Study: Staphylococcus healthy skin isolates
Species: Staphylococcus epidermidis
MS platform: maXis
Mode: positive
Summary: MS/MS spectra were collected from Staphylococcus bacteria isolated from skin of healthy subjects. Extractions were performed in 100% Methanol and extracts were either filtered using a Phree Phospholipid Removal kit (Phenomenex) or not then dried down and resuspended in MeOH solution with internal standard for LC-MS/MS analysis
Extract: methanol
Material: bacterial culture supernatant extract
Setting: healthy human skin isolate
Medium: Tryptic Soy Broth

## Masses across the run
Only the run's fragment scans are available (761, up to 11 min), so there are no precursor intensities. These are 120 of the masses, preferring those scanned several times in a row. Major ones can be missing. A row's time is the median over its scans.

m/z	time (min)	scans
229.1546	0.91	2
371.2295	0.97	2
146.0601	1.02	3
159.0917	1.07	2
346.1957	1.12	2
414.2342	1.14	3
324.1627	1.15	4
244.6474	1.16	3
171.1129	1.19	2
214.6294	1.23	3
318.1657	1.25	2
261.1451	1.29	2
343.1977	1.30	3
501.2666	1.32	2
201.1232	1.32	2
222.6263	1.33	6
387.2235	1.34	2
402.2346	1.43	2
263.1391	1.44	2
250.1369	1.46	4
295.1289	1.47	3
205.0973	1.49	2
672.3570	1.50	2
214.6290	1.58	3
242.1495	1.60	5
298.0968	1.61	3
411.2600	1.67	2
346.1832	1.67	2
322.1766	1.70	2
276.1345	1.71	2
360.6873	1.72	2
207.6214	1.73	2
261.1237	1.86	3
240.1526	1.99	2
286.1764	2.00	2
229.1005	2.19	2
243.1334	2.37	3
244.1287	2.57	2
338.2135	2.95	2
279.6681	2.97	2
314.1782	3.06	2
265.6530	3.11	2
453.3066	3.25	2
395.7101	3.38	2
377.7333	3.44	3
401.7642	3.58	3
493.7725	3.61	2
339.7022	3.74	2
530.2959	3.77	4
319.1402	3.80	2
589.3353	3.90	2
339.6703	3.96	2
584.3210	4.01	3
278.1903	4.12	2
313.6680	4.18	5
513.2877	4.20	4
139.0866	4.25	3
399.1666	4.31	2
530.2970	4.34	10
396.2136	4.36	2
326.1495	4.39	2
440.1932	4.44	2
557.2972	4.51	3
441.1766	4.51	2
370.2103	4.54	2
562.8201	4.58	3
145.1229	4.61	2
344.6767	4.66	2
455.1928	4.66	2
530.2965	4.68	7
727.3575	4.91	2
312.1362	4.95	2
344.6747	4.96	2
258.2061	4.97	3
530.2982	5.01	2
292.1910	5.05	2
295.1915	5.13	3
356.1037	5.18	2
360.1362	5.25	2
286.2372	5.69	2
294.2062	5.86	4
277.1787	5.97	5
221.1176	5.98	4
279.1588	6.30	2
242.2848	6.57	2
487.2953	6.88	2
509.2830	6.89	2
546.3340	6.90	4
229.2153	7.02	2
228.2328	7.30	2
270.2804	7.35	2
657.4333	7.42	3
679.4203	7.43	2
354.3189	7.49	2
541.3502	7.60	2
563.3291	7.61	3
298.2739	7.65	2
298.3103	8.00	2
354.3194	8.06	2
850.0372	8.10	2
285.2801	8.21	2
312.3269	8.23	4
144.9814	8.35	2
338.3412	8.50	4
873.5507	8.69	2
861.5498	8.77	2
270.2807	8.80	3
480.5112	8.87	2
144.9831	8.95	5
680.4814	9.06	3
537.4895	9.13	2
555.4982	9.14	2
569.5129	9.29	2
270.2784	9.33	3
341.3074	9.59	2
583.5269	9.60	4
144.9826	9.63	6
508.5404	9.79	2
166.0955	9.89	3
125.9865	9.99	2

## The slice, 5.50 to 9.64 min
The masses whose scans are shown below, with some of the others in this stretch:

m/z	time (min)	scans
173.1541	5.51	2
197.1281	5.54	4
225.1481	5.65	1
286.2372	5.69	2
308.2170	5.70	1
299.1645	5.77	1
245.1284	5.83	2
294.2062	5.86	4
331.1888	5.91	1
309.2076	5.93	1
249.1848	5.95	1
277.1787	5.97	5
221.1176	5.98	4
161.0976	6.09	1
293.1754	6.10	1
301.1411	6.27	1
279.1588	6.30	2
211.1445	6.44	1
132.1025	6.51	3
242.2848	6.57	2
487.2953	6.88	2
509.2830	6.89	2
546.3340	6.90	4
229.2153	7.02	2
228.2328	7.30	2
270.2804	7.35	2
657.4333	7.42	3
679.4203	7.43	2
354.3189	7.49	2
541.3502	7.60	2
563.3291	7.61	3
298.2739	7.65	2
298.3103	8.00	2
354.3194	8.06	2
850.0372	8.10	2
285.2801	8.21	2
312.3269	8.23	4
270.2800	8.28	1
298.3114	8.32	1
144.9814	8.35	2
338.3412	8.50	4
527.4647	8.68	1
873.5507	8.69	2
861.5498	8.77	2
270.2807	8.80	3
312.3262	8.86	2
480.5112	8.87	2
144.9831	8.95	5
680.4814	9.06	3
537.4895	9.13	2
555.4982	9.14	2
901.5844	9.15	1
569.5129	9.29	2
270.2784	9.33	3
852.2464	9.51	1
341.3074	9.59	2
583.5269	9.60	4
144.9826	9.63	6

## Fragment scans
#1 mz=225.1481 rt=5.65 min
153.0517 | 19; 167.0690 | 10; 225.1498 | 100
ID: Ion formula probably C13H21O3+. A better scan would help confirm this.

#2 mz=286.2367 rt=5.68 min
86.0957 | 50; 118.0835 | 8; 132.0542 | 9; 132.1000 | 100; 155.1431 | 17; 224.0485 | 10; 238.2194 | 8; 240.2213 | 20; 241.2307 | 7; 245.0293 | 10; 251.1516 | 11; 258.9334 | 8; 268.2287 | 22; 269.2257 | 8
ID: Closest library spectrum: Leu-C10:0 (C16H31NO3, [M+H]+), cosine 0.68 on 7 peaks; too weak to name it. Ranked ion formulas (unconfirmed): C16H32NO3+ 0.89. The first would be C16H31NO3 as [M+H]+. Under C16H32NO3+: peaks explained: 132.1000 C6H14NO2+, 86.0957 C5H12N+. Precursor loses H2O to 268.2287.

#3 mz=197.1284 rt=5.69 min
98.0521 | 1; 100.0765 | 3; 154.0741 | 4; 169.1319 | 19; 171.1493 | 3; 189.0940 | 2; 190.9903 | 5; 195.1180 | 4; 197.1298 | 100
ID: Assigned ions: 169.1319 C9H17N2O+, 100.0765 C5H10NO+. Ion formula probably C10H17N2O2+.

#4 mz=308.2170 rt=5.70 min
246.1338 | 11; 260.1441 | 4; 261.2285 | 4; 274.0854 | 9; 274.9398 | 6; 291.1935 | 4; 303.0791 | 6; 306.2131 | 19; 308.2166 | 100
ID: Ion formula probably C16H31NNaO3+. This ion alone may not settle the call.

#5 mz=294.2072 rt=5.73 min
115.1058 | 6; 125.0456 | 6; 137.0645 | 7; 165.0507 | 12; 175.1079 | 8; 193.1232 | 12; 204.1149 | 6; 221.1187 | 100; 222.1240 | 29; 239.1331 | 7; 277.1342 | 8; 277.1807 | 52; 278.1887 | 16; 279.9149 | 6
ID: Fragments: 277.1807 C17H25O3+, 221.1187 C13H17O3+, 193.1232 C12H17O2+. Ion formula probably C17H28NO3+.

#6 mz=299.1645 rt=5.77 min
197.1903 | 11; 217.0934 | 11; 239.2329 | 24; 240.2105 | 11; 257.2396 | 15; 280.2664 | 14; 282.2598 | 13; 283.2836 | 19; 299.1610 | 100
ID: Ion formula probably C17H24NaO3+. This ion alone may not settle the call.

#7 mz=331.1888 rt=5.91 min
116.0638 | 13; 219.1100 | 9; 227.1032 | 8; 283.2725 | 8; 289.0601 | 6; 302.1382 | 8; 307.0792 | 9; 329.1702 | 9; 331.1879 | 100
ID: Ion formula probably C18H28NaO4+. This ion alone may not settle the call.

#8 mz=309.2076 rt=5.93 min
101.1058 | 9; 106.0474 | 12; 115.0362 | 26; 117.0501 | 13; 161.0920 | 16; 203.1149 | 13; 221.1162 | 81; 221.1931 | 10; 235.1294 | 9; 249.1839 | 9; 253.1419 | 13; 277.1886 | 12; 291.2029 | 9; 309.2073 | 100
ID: Ion formula probably C18H29O4+. A better scan would help confirm this.

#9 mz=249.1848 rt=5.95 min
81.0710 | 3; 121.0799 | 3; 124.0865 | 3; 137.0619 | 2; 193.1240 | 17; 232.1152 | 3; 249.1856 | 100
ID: Tentatively 3',5'-Bis(tert-butyl)-4'-hydroxyacetophenone, CC(=O)c1cc(C(C)(C)C)c(O)c(C(C)(C)C)c1 (C16H24O2, [M+H]+).
Candidates for C16H24O2 [M+H]+, with the chance of each:
64% 3',5'-Bis(tert-butyl)-4'-hydroxyacetophenone, CC(=O)c1cc(C(C)(C)C)c(O)c(C(C)(C)C)c1
36% something else

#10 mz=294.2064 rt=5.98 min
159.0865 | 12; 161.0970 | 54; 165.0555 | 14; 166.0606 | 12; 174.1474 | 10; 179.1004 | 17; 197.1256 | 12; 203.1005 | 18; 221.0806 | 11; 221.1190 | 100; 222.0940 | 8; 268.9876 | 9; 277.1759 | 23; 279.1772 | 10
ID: Fragments: 221.1190 C13H17O3+, 174.1474 C9H20NO2+, 165.0555 C9H9O3+, 161.0970 C11H13O+. Composition C17H28NO3+; not identified further.

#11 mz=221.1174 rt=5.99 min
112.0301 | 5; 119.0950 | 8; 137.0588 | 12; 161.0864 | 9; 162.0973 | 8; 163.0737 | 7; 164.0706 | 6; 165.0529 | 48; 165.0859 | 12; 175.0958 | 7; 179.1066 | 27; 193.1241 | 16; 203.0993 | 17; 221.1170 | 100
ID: Ion formula probably C13H17O3+.

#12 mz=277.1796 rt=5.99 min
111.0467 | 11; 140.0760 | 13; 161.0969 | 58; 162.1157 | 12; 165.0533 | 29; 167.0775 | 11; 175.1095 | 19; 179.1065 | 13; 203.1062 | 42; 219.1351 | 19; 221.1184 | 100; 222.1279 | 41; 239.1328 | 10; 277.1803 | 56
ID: Assigned product ions: 221.1184 C13H17O3+, 161.0969 C11H13O+. Likely formula C17H24O3 ([M+H]+, ion C17H25O3+).

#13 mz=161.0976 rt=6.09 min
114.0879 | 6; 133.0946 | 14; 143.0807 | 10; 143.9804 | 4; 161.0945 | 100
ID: Composition C11H13O+; not identified further. Possibly formed in the source.

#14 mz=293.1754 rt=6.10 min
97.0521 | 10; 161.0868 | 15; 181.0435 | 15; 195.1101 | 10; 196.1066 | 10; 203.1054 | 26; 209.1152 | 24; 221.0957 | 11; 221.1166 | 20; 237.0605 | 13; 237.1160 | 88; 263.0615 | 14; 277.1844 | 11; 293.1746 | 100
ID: Ion formula probably C17H25O4+. A better scan would help confirm this. Some main peaks are unassigned, so the spectrum may be mixed.

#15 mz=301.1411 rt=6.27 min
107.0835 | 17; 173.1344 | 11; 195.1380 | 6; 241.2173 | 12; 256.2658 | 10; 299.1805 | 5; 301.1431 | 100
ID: Ion formula probably C16H22NaO4+. A better scan would help confirm this.

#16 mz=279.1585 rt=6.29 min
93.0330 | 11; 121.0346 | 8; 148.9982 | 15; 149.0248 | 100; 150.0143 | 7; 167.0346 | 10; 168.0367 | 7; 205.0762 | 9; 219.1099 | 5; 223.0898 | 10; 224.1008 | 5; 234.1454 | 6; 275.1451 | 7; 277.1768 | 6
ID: Peaks explained: 167.0346 C8H7O4+, 149.0248 C8H5O3+, 93.0330 C6H5O+. Likely formula C16H22O4 ([M+H]+, ion C16H23O4+). Likely class: Benzene and substituted derivatives.

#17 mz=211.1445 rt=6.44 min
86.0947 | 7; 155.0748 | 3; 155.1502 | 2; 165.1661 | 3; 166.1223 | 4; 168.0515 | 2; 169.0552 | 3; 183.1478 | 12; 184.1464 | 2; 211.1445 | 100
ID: Fragments: 183.1478 C10H19N2O+, 166.1223 C10H16NO+, 86.0947 C5H12N+. Likely formula C11H18N2O2 ([M+H]+, ion C11H19N2O2+). Likely class: Carboxylic acids and derivatives.
Candidates for C11H18N2O2 [M+H]+, with the chance of each:
34% Cyclo(proline-leucine), CC(C)CC1NC(=O)C2CCCN2C1=O
66% something else

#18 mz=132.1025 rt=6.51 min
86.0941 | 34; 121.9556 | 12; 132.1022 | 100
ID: Composition C6H14NO2+; not identified further. A better scan would help confirm this.

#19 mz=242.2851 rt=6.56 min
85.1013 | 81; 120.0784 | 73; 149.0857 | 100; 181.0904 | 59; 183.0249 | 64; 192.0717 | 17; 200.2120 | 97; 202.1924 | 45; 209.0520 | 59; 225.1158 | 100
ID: Ion formula probably C16H36N+. A better scan would help confirm this. Some main peaks are unassigned, so the spectrum may be mixed.

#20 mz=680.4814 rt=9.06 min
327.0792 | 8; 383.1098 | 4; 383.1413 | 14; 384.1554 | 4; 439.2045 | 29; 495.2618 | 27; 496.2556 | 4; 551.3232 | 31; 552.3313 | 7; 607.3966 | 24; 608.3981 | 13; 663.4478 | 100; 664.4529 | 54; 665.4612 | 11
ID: Composition C42H67NO4P+; not identified further. Likely class: Organic phosphoric acids and derivatives.

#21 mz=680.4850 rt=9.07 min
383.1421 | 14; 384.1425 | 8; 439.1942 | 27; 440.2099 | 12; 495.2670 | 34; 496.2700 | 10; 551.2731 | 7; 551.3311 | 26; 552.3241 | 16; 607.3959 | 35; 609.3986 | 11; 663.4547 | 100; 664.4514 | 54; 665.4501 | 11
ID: Composition C42H67NO4P+; not identified further. Likely class: Organic phosphoric acids and derivatives.

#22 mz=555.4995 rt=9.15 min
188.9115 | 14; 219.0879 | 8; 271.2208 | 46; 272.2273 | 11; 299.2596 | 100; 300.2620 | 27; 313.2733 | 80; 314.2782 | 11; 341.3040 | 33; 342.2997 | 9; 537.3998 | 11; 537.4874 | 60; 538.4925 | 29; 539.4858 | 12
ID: Likely formula C34H66O5 ([M+H]+, ion C34H67O5+). Likely class: Glycerolipids.

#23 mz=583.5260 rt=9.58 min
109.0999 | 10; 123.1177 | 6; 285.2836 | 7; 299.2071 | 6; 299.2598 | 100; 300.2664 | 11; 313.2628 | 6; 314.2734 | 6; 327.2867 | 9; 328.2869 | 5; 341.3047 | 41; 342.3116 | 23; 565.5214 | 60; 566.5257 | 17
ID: Assigned product ions: 565.5214 C36H69O4+, 341.3047 C21H41O3+, 299.2598 C18H35O3+, 109.0999 C8H13+. Ion formula probably C36H71O5+.

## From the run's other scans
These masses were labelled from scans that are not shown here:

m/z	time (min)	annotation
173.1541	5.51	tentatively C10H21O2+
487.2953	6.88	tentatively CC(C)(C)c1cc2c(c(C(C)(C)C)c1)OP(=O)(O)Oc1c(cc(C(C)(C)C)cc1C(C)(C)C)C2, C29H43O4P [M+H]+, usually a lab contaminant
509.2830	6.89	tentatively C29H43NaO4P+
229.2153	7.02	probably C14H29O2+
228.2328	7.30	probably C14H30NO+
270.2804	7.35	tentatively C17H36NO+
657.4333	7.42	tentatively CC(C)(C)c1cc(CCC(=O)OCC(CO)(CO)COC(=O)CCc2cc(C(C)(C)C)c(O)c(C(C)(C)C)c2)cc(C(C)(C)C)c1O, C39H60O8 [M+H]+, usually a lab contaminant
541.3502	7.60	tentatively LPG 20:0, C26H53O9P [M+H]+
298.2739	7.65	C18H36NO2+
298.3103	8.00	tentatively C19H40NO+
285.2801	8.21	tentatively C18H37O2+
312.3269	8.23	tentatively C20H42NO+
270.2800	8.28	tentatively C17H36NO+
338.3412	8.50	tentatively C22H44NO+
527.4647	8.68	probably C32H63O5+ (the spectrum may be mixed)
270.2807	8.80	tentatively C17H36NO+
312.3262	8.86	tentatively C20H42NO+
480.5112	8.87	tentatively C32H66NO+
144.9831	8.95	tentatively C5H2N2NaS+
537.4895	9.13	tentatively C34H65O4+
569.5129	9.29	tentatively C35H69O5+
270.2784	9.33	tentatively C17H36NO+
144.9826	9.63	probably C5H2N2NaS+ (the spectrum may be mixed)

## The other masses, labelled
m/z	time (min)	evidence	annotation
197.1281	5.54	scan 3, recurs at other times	tentatively C10H17N2O2+ (perhaps background, or a peak's tail)
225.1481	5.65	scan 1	tentatively C13H21O3+
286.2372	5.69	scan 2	unknown
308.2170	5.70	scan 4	tentatively C16H31NNaO3+
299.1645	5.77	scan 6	tentatively C17H24NaO3+
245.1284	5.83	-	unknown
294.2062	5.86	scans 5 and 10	tentatively C17H28NO3+
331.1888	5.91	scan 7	tentatively C18H28NaO4+
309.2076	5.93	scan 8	tentatively C18H29O4+
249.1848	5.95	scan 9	tentatively 3',5'-Bis(tert-butyl)-4'-hydroxyacetophenone, C16H24O2 [M+H]+, usually a lab contaminant
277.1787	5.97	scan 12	probably C17H24O3 [M+H]+
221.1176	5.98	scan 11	tentatively C13H17O3+
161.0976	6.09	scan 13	probably C11H13O+
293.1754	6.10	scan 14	tentatively C17H25O4+ (the spectrum may be mixed)
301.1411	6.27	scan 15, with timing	probably [M+Na]+ of the molecule that gives 279.1588 (C16H22O4)
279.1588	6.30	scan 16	probably C16H22O4 [M+H]+
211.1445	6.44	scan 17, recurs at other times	probably C11H18N2O2 [M+H]+ (perhaps background, or a peak's tail)
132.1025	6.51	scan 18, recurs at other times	probably C6H14NO2+ (perhaps background, or a peak's tail)
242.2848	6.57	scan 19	tentatively C16H36N+ (the spectrum may be mixed)
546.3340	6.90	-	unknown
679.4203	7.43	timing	probably [M+Na]+ of the molecule that gives 657.4333 (C39H60O8), usually a lab contaminant
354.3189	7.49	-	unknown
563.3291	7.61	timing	probably [M+Na]+ of the molecule that gives 541.3502 (tentatively LPG 20:0)
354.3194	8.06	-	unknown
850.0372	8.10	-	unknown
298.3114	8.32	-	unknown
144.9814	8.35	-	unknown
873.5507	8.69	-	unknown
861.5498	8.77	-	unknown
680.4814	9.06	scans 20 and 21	C42H67NO4P+
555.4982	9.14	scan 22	probably C34H66O5 [M+H]+
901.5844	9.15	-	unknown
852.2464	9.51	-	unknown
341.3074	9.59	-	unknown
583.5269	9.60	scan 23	tentatively C36H71O5+

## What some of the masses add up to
- At 6.30 min, 2 masses probably come from one molecule, C16H22O4: 279.1588 [M+H]+ and 301.1411 [M+Na]+.
- At 7.42 min, 2 masses probably come from one molecule, tentatively CC(C)(C)c1cc(CCC(=O)OCC(CO)(CO)COC(=O)CCc2cc(C(C)(C)C)c(O)c(C(C)(C)C)c2)cc(C(C)(C)C)c1O (C39H60O8), usually a lab contaminant: 657.4333 [M+H]+ and 679.4203 [M+Na]+.
- At 7.60 min, 2 masses probably come from one molecule, tentatively LPG 20:0 (C26H53O9P): 541.3502 [M+H]+ and 563.3291 [M+Na]+.